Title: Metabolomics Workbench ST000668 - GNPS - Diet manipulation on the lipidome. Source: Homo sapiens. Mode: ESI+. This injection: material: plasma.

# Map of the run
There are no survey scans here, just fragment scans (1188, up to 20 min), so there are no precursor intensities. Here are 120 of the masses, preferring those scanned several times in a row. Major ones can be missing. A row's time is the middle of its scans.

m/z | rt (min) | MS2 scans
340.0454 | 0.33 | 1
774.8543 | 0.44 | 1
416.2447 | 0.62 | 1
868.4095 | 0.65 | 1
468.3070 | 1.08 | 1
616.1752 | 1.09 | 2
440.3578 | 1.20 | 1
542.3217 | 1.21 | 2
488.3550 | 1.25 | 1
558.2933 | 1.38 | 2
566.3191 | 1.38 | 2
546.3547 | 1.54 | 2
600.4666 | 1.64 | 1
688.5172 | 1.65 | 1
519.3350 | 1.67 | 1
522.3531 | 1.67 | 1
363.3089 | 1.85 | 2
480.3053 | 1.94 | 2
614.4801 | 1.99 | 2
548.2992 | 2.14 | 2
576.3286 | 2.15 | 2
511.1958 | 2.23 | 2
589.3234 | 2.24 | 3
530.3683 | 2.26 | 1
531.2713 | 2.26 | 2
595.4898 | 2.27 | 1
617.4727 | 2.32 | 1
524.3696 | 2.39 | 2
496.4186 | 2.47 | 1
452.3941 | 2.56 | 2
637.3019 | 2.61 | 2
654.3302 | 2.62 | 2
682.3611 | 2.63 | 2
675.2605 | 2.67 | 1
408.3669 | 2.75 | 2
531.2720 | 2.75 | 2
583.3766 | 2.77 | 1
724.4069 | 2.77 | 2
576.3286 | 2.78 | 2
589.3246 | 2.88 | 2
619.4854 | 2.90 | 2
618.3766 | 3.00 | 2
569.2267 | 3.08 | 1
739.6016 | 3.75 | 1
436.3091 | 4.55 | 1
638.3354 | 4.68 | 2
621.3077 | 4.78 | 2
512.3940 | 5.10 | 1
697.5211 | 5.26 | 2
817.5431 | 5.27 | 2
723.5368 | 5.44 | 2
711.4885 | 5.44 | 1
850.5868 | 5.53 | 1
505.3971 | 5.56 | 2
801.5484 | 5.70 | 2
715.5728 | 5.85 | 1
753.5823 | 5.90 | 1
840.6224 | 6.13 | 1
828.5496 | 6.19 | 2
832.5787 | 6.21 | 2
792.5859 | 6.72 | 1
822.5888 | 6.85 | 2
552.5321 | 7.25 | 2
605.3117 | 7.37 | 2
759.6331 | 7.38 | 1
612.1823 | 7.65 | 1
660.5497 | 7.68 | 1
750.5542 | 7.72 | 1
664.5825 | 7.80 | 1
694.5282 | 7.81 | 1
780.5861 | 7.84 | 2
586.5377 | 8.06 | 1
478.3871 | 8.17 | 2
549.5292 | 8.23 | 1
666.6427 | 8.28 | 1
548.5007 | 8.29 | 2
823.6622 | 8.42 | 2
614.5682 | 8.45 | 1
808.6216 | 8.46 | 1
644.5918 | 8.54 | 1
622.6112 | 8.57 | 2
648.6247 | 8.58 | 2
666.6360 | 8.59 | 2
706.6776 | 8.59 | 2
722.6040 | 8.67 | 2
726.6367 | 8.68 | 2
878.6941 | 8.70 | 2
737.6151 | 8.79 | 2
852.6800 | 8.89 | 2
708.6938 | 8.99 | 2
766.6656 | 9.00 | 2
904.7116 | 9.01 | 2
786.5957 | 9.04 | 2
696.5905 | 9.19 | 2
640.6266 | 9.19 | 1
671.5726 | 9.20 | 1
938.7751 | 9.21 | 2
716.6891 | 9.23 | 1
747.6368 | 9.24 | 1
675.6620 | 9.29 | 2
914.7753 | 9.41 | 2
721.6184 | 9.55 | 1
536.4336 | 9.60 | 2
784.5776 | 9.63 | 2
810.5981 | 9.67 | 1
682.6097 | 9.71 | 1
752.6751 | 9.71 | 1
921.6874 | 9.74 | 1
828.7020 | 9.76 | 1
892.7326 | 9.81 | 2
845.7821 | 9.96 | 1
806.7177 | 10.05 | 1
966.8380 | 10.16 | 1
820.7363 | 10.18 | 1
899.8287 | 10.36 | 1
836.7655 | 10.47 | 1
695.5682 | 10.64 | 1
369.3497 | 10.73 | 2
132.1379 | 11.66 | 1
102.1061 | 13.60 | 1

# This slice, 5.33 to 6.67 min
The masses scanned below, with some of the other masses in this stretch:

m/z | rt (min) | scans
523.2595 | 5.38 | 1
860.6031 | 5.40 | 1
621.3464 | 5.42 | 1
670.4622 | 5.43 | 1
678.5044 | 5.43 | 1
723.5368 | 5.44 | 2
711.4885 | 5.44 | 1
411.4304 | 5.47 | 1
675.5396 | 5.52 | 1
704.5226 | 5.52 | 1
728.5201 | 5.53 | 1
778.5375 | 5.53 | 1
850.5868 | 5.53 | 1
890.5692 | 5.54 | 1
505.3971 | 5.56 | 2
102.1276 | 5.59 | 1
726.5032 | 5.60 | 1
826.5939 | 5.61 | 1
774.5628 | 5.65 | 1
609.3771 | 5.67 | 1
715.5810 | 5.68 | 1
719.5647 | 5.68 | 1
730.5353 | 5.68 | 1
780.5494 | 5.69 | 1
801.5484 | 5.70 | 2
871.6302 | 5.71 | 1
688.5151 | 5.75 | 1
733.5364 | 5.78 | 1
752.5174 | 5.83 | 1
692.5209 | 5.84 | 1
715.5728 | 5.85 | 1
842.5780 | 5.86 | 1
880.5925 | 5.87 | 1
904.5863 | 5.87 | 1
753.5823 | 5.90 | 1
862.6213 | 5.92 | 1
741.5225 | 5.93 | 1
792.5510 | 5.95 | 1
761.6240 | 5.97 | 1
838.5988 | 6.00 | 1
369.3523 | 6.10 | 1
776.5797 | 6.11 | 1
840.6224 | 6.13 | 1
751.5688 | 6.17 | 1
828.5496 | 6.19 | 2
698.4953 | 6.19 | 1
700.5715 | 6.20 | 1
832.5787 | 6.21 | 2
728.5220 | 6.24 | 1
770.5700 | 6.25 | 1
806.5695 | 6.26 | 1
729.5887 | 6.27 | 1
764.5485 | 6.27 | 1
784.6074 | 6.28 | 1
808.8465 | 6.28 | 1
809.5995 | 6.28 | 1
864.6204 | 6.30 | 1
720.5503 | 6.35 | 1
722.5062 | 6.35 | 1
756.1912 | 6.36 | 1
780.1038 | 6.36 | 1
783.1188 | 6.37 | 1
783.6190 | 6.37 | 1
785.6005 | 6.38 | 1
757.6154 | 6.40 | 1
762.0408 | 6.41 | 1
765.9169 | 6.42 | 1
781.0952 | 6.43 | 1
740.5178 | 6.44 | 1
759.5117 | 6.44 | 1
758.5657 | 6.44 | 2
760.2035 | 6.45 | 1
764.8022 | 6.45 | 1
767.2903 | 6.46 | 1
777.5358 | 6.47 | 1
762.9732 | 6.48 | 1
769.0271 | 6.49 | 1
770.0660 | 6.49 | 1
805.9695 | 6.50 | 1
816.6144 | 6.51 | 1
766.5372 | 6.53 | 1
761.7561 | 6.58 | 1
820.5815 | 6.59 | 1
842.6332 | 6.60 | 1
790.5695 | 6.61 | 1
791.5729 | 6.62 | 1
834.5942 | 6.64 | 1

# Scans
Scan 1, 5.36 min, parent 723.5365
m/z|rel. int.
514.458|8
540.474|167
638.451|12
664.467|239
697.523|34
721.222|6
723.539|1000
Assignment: Tentatively the lipid SM 34:2;O2 (C39H77N2O6P, [M+Na]+).
Peaks:
638.451 = C34H66NNaO6P+ (loss of C5H11N)
664.467 = C36H68NNaO6P+ (loss of C3H9N)
723.539 = C39H77N2NaO6P+ (precursor)

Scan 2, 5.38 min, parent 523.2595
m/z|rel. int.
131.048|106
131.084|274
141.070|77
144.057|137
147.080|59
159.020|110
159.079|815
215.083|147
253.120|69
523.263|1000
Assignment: Fragments with one fitting formula: 141.070 C11H9+.

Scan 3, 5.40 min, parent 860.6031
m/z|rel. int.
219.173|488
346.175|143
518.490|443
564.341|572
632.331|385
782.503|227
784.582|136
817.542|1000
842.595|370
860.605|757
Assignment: Tentative composition C46H86NO13+. Likely class: Sphingolipids.
Peaks:
219.173 = C15H23O+
346.175 = C20H26O5+•
518.490 = C34H64NO2+
564.341 = C27H50NO11+
784.582 = C40H82NO13+ (loss of C6H4)
842.595 = C46H84NO12+ (loss of H2O)
860.605 = C46H86NO13+ (precursor)

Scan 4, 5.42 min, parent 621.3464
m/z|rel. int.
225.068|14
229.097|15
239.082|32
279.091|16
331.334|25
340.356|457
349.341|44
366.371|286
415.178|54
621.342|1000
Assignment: Likely siloxane background ion. A better scan would help confirm this.

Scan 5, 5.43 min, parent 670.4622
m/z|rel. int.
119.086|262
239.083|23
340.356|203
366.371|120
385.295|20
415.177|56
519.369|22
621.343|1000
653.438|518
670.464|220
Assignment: Tentative composition C40H64NO7+. A better scan would help confirm this.
Peaks:
119.086 = C9H11+
340.356 = C22H46NO+
366.371 = C24H48NO+
415.177 = C23H27O7+
653.438 = C40H61O7+ (loss of NH3)
670.464 = C40H64NO7+ (precursor)

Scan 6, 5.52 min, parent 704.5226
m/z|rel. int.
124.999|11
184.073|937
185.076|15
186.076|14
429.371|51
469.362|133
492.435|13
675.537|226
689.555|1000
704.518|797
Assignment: [M+H]+ of PC 30:1, C38H74NO8P (rule-based lipid annotation).
Peaks:
184.073 = C5H15NO4P+
469.362 = C24H54O6P+
704.518 = C38H75NO8P+ (precursor)

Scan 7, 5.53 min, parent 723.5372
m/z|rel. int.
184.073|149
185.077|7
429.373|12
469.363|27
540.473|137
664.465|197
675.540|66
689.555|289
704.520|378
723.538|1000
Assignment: [M+Na]+ of SM 34:2;O2, C39H77N2O6P.
Peaks:
664.465 = C36H68NNaO6P+ (loss of C3H9N)
723.538 = C39H77N2NaO6P+ (precursor)

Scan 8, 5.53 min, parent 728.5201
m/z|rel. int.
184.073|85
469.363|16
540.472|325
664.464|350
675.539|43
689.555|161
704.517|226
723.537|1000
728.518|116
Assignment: Tentative composition C40H75NO8P+. A better scan would help confirm this. Much of the strong signal is not assigned to this ion.

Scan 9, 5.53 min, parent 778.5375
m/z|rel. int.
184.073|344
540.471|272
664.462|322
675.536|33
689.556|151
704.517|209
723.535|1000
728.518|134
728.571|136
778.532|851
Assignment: Ion C44H77NO8P+, likely [M+H]+ of C44H76NO8P; structure open. Likely class: Glycerophospholipids.
Peaks:
184.073 = C5H15NO4P+
664.462 = C42H65O4P+•
723.535 = C42H76O7P+ (loss of C2HNO)
728.518 = C40H75NO8P+ (loss of C4H2)
778.532 = C44H77NO8P+ (precursor)

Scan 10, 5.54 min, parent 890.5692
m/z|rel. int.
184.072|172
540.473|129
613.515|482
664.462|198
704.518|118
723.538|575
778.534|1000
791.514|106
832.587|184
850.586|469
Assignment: Tentative composition C46H85NO13P+. A better scan would help confirm this.
Peaks:
184.072 = C5H15NO4P+
613.515 = C40H69O4+
723.538 = C42H75O9+

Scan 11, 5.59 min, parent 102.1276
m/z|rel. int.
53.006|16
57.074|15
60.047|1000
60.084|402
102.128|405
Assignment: Tentative composition C6H16N+. Much of the strong signal is not assigned to this ion.

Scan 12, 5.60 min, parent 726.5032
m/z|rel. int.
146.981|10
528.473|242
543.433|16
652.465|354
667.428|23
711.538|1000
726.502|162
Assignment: Appears at about the same time as scan 6, and together they fit one molecule, C38H74NO8P, as [M+H]+ there and [M+Na]+ here. That would make the ion C38H74NNaO8P+.

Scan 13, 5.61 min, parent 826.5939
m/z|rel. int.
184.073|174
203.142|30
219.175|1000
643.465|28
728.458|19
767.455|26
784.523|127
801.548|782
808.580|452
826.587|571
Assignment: Tentatively the lipid PC 38:4;O (C46H84NO9P, [M+H]+). This ion alone may not settle the call.
Peaks:
184.073 = C5H15NO4P+
219.175 = C15H23O+
808.580 = C46H83NO8P+ (loss of H2O)
826.587 = C46H85NO9P+ (precursor)

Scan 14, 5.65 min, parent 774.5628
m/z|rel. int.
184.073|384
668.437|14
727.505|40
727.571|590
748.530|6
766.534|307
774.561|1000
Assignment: Tentative composition C42H81NO9P+.

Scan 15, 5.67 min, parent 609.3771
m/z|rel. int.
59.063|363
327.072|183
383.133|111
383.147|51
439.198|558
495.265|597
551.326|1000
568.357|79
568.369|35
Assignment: Tentative composition C36H54N2O4P+. This ion alone may not settle the call.
Peaks:
495.265 = C30H40O4P+
551.326 = C34H48O4P+ (loss of C2H6N2)
568.357 = C34H51NO4P+ (loss of C2H3N)

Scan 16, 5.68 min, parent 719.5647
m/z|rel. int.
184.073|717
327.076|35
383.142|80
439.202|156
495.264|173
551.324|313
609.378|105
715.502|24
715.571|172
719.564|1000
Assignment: Tentative composition C39H80N2O7P+. A better scan would help confirm this.

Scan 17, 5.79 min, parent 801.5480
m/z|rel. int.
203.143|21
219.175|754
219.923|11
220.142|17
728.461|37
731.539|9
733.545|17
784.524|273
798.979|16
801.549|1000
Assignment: Tentatively Irganox 3114, CC(C)(C)c1cc(Cn2c(=O)n(Cc3cc(C(C)(C)C)c(O)c(C(C)(C)C)c3)c(=O)n(Cc3cc(C(C)(C)C)c(O)c(C(C)(C)C)c3)c2=O)cc(C(C)(C)C)c1O (C48H69N3O6, [M+NH4]+). Likely class: Benzene and substituted derivatives.
Possible structures for C48H69N3O6 [M+NH4]+ (probability):
Irganox 3114, CC(C)(C)c1cc(Cn2c(=O)n(Cc3cc(C(C)(C)C)c(O)c(C(C)(C)C)c3)c(=O)n(Cc3cc(C(C)(C)C)c(O)c(C(C)(C)C)c3)c2=O)cc(C(C)(C)C)c1O 66%
something else 34%
Peaks:
219.175 = C15H23O+
728.461 = C44H62N3O6+ (loss of C4H11N)
784.524 = C48H70N3O6+ (loss of NH3)
801.549 = C48H73N4O6+ (precursor)

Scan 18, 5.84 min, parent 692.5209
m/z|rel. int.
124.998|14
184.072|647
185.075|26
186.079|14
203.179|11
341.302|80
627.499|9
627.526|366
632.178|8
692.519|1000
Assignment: Fragments are those of a phosphatidylcholine. Mass fits PC 29:0, C37H74NO8P, as [M+H]+.
Peaks:
184.072 = C5H15NO4P+
341.302 = C21H41O3+
692.519 = C37H75NO8P+ (precursor)

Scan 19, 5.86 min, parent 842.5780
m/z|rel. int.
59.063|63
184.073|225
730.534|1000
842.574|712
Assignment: Tentative composition C50H76N5O6+. This ion alone may not settle the call.

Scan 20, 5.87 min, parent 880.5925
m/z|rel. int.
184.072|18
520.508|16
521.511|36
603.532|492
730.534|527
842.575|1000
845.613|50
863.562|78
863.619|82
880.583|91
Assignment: Tentative composition C45H87NO13P+. A better scan would help confirm this.
Peaks:
603.532 = C39H71O4+
842.575 = C42H85NO13P+ (loss of C3H2)
863.562 = C45H84O13P+ (loss of NH3)
880.583 = C45H87NO13P+ (precursor)

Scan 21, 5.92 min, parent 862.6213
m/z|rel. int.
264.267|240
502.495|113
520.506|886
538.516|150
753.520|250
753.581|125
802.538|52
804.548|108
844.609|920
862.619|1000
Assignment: Tentatively the lipid Hex2Cer 34:1;O2 (C46H87NO13, [M+H]+).
Peaks:
264.267 = C18H34N+
502.495 = C34H64NO+
520.506 = C34H66NO2+
538.516 = C34H68NO3+
753.581 = C44H81O9+
804.548 = C42H78NO13+ (loss of C4H10)
844.609 = C46H86NO12+ (loss of H2O)
862.619 = C46H88NO13+ (precursor)

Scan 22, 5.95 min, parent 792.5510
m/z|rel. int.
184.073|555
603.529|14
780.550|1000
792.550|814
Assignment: Ion C45H79NO8P+, likely [M+H]+ of C45H78NO8P; structure open. Likely class: Glycerophospholipids.
Peaks:
184.073 = C5H15NO4P+
792.550 = C45H79NO8P+ (precursor)

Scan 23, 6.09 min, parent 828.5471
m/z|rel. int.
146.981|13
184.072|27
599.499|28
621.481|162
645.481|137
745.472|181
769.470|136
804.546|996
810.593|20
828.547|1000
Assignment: Tentative composition C46H80NNaO8P+. A better scan would help confirm this.

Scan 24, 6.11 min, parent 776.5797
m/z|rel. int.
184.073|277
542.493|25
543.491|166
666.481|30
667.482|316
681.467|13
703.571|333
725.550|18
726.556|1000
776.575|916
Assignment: Tentative composition C42H83NO9P+. A better scan would help confirm this.

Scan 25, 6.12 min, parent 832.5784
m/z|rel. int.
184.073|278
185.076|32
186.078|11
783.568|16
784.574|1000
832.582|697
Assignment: Tentative composition C48H83NO8P+.

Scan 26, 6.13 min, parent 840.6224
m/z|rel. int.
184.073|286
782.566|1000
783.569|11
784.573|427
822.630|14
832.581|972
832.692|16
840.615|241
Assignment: Tentative composition C47H88N2O8P+.

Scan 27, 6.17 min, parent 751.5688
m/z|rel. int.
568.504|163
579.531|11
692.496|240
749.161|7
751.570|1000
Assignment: [M+Na]+ of SM 36:2;O2, C41H81N2O6P.
Peaks:
692.496 = C38H72NNaO6P+ (loss of C3H9N)
751.570 = C41H81N2NaO6P+ (precursor)

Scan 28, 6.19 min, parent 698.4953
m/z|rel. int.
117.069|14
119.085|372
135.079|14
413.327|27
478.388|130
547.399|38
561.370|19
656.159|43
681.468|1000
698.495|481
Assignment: Tentative composition C42H68NO7+.
Possible structures for C42H64O7 [M+NH4]+ (probability):
CCCCCCCCCCCCCCCCCC(=O)OCC(O)C1OC(c2ccc(C)c(C)c2)OC2COC(c3ccc(C)c(C)c3)OC21 14%
something else 86%
Peaks:
119.085 = C9H11+
478.388 = C29H52NO4+
681.468 = C42H65O7+ (loss of NH3)
698.495 = C42H68NO7+ (precursor)

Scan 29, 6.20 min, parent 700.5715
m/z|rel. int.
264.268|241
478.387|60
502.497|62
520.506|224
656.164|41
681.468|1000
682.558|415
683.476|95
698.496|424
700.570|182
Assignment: The ion is C40H78NO8+. Much of the strong signal is not assigned to this ion.

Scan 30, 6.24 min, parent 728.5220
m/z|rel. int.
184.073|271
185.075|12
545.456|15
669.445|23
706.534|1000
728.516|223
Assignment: Tentative composition C38H76NNaO8P+. This ion alone may not settle the call. Much of the strong signal is not assigned to this ion.

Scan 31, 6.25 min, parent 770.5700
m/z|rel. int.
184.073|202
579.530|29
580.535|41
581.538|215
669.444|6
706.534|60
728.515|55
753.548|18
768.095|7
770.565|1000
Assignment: Tentative composition C43H81NO8P+. A better scan would help confirm this.
Peaks:
184.073 = C5H15NO4P+
579.530 = C37H71O4+
706.534 = C38H77NO8P+ (loss of C5H4)
770.565 = C43H81NO8P+ (precursor)

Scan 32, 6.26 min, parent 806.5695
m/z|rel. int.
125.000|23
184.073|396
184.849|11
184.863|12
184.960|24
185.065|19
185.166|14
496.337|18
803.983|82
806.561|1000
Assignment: PC 38:6, C46H80NO8P, [M+H]+; phosphatidylcholine by its class-specific fragments.
Peaks:
125.000 = C2H6O4P+
184.073 = C5H15NO4P+
496.337 = C24H51NO7P+
806.561 = C46H81NO8P+ (precursor)

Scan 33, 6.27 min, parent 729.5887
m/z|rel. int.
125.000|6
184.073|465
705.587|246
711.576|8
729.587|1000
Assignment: Likely the lipid SM 36:2;O2 (C41H81N2O6P, [M+H]+).
Peaks:
184.073 = C5H15NO4P+
729.587 = C41H82N2O6P+ (precursor)

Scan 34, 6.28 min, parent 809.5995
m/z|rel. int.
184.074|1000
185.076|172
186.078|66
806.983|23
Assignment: Tentatively the lipid PC 34:1;O2 (C42H82NO10P, [M+NH4]+).
Peaks:
184.074 = C5H15NO4P+

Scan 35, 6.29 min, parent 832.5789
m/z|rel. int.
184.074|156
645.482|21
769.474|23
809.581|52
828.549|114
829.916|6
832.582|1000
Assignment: PC 40:7, C48H82NO8P, [M+H]+; phosphatidylcholine by its class-specific fragments. Sum composition; the individual chains are not resolved.
Peaks:
184.074 = C5H15NO4P+
645.482 = C36H70O7P+
832.582 = C48H83NO8P+ (precursor)

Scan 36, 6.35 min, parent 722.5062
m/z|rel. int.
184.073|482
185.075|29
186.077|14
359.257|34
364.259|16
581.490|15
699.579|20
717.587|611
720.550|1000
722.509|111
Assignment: The ion is C41H73NO7P+. A better scan would help confirm this. Much of the strong signal is not assigned to this ion.

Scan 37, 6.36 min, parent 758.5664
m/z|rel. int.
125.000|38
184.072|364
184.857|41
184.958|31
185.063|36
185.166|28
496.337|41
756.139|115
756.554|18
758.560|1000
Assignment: Level 3: PC 34:2 | C42H80NO8P | [M+H]+.
Peaks:
125.000 = C2H6O4P+
184.072 = C5H15NO4P+
496.337 = C24H51NO7P+
758.560 = C42H81NO8P+ (precursor)

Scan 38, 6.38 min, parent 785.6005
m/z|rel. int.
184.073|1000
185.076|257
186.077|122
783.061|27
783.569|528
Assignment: Tentative composition C40H86N2O10P+. This ion alone may not settle the call.
Peaks:
184.073 = C5H15NO4P+

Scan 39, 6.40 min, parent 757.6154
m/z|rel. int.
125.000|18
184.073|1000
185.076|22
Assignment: Ion C43H86N2O6P+, likely [M+H]+ of C43H85N2O6P; structure open. Likely class: Sphingolipids.
Peaks:
184.073 = C5H15NO4P+

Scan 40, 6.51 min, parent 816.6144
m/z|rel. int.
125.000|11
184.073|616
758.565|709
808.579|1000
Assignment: Tentative composition C45H87NO9P+. A better scan would help confirm this.
Peaks:
184.073 = C5H15NO4P+
758.565 = C42H81NO8P+ (loss of C3H6O)

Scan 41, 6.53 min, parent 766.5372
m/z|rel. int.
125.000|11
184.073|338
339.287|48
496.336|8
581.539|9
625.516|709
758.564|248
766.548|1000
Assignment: The ion is C43H77NO8P+.

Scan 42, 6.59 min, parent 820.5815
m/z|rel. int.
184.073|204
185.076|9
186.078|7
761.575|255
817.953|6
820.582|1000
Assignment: Tentative composition C47H83NO8P+.

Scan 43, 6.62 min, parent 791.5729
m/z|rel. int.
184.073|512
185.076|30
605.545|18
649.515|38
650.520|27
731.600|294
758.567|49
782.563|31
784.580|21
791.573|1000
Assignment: Likely the lipid PC O-38:7 (C46H80NO7P, [M+H]+). What was isolated is the M+1 isotope of that ion.

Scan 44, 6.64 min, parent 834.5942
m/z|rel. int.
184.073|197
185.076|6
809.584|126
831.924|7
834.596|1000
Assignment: Ion C48H85NO8P+, likely [M+H]+ of C48H84NO8P; structure open. Likely class: Glycerophospholipids. A better scan would help confirm this.
Peaks:
184.073 = C5H15NO4P+
834.596 = C48H85NO8P+ (precursor)

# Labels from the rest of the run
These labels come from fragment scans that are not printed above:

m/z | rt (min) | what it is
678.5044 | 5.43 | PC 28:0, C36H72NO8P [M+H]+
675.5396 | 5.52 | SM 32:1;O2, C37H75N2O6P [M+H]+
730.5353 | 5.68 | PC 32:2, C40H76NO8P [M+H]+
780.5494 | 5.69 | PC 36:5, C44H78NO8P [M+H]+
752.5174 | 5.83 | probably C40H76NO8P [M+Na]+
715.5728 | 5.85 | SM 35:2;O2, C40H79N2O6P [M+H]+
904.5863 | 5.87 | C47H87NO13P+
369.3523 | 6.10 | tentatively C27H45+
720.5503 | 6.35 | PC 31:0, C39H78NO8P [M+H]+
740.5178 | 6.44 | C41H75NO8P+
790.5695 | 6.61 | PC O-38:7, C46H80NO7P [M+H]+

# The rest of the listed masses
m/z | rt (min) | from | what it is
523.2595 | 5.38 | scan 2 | unknown
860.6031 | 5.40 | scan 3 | tentatively C46H86NO13+
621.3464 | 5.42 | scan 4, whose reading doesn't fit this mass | unknown
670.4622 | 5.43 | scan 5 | tentatively C40H64NO7+
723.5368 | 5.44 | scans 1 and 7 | SM 34:2;O2, C39H77N2O6P [M+Na]+
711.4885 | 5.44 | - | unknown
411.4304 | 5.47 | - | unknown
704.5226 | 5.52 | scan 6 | PC 30:1, C38H74NO8P [M+H]+
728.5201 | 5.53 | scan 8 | tentatively C40H75NO8P+ (the spectrum may be mixed)
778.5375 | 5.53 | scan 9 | probably C44H76NO8P [M+H]+
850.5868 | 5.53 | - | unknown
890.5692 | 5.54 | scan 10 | tentatively C46H85NO13P+
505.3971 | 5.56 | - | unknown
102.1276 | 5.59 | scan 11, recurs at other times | tentatively C6H16N+ (the spectrum may be mixed) (perhaps background, or a peak's tail)
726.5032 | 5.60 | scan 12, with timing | probably [M+Na]+ of the molecule that gives 704.5226 (PC 30:1)
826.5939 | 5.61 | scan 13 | tentatively PC 38:4;O, C46H84NO9P [M+H]+
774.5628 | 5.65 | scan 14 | tentatively C42H81NO9P+
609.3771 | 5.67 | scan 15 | tentatively C36H54N2O4P+
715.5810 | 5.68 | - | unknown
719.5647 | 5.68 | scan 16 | tentatively C39H80N2O7P+
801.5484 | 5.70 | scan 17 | tentatively Irganox 3114, C48H69N3O6 [M+NH4]+, usually a lab contaminant
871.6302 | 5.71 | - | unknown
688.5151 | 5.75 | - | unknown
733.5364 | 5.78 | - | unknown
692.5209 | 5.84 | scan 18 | PC 29:0, C37H74NO8P [M+H]+
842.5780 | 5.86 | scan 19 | tentatively C50H76N5O6+
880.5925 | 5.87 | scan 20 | tentatively C45H87NO13P+
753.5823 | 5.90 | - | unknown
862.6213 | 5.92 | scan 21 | tentatively Hex2Cer 34:1;O2, C46H87NO13 [M+H]+
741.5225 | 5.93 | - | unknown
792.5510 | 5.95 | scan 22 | probably C45H78NO8P [M+H]+
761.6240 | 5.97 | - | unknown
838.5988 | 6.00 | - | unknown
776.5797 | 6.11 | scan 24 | tentatively C42H83NO9P+
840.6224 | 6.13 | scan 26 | perhaps an isotope peak of C47H88N2O8P+
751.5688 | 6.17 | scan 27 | SM 36:2;O2, C41H81N2O6P [M+Na]+
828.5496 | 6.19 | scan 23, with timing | probably [M+Na]+ of the molecule that gives 806.5695 (PC 38:6)
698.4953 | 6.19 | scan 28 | tentatively C42H68NO7+
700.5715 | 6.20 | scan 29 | probably C40H78NO8+ (the spectrum may be mixed)
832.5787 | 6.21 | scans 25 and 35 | PC 40:7, C48H82NO8P [M+H]+
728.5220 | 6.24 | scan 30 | tentatively C38H76NNaO8P+ (the spectrum may be mixed)
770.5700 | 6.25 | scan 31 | tentatively C43H81NO8P+
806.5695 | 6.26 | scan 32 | PC 38:6, C46H80NO8P [M+H]+
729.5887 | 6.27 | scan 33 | likely SM 36:2;O2, C41H81N2O6P [M+H]+
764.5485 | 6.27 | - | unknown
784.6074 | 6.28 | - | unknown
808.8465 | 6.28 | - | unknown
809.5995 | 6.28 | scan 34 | tentatively PC 34:1;O2, C42H82NO10P [M+NH4]+
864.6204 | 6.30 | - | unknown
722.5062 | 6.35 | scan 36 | probably C41H73NO7P+ (the spectrum may be mixed)
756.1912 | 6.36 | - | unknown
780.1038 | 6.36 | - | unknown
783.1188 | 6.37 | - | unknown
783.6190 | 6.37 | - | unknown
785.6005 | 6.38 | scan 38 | tentatively C40H86N2O10P+
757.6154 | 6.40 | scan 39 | probably C43H85N2O6P [M+H]+
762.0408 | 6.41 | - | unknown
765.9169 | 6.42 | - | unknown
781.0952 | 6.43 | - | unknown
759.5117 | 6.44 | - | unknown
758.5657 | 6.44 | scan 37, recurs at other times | PC 34:2, C42H80NO8P [M+H]+ (perhaps background, or a peak's tail)
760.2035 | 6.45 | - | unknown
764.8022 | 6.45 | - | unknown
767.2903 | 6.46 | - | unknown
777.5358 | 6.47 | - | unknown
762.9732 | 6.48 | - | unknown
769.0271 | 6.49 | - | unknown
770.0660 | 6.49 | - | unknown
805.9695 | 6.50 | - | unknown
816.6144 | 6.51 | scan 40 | tentatively C45H87NO9P+
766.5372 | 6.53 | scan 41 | probably C43H77NO8P+
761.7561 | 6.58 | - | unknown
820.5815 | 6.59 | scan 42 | tentatively C47H83NO8P+
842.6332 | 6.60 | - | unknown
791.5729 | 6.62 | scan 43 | perhaps an isotope peak of C46H81NO7P+
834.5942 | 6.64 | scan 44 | probably C48H84NO8P [M+H]+

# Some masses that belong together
- At 5.52 min, 2 masses probably come from one molecule, PC 30:1 (C38H74NO8P): 704.5226 [M+H]+ and 726.5032 [M+Na]+.
- At 6.26 min, 2 masses probably come from one molecule, PC 38:6 (C46H80NO8P): 806.5695 [M+H]+ and 828.5496 [M+Na]+.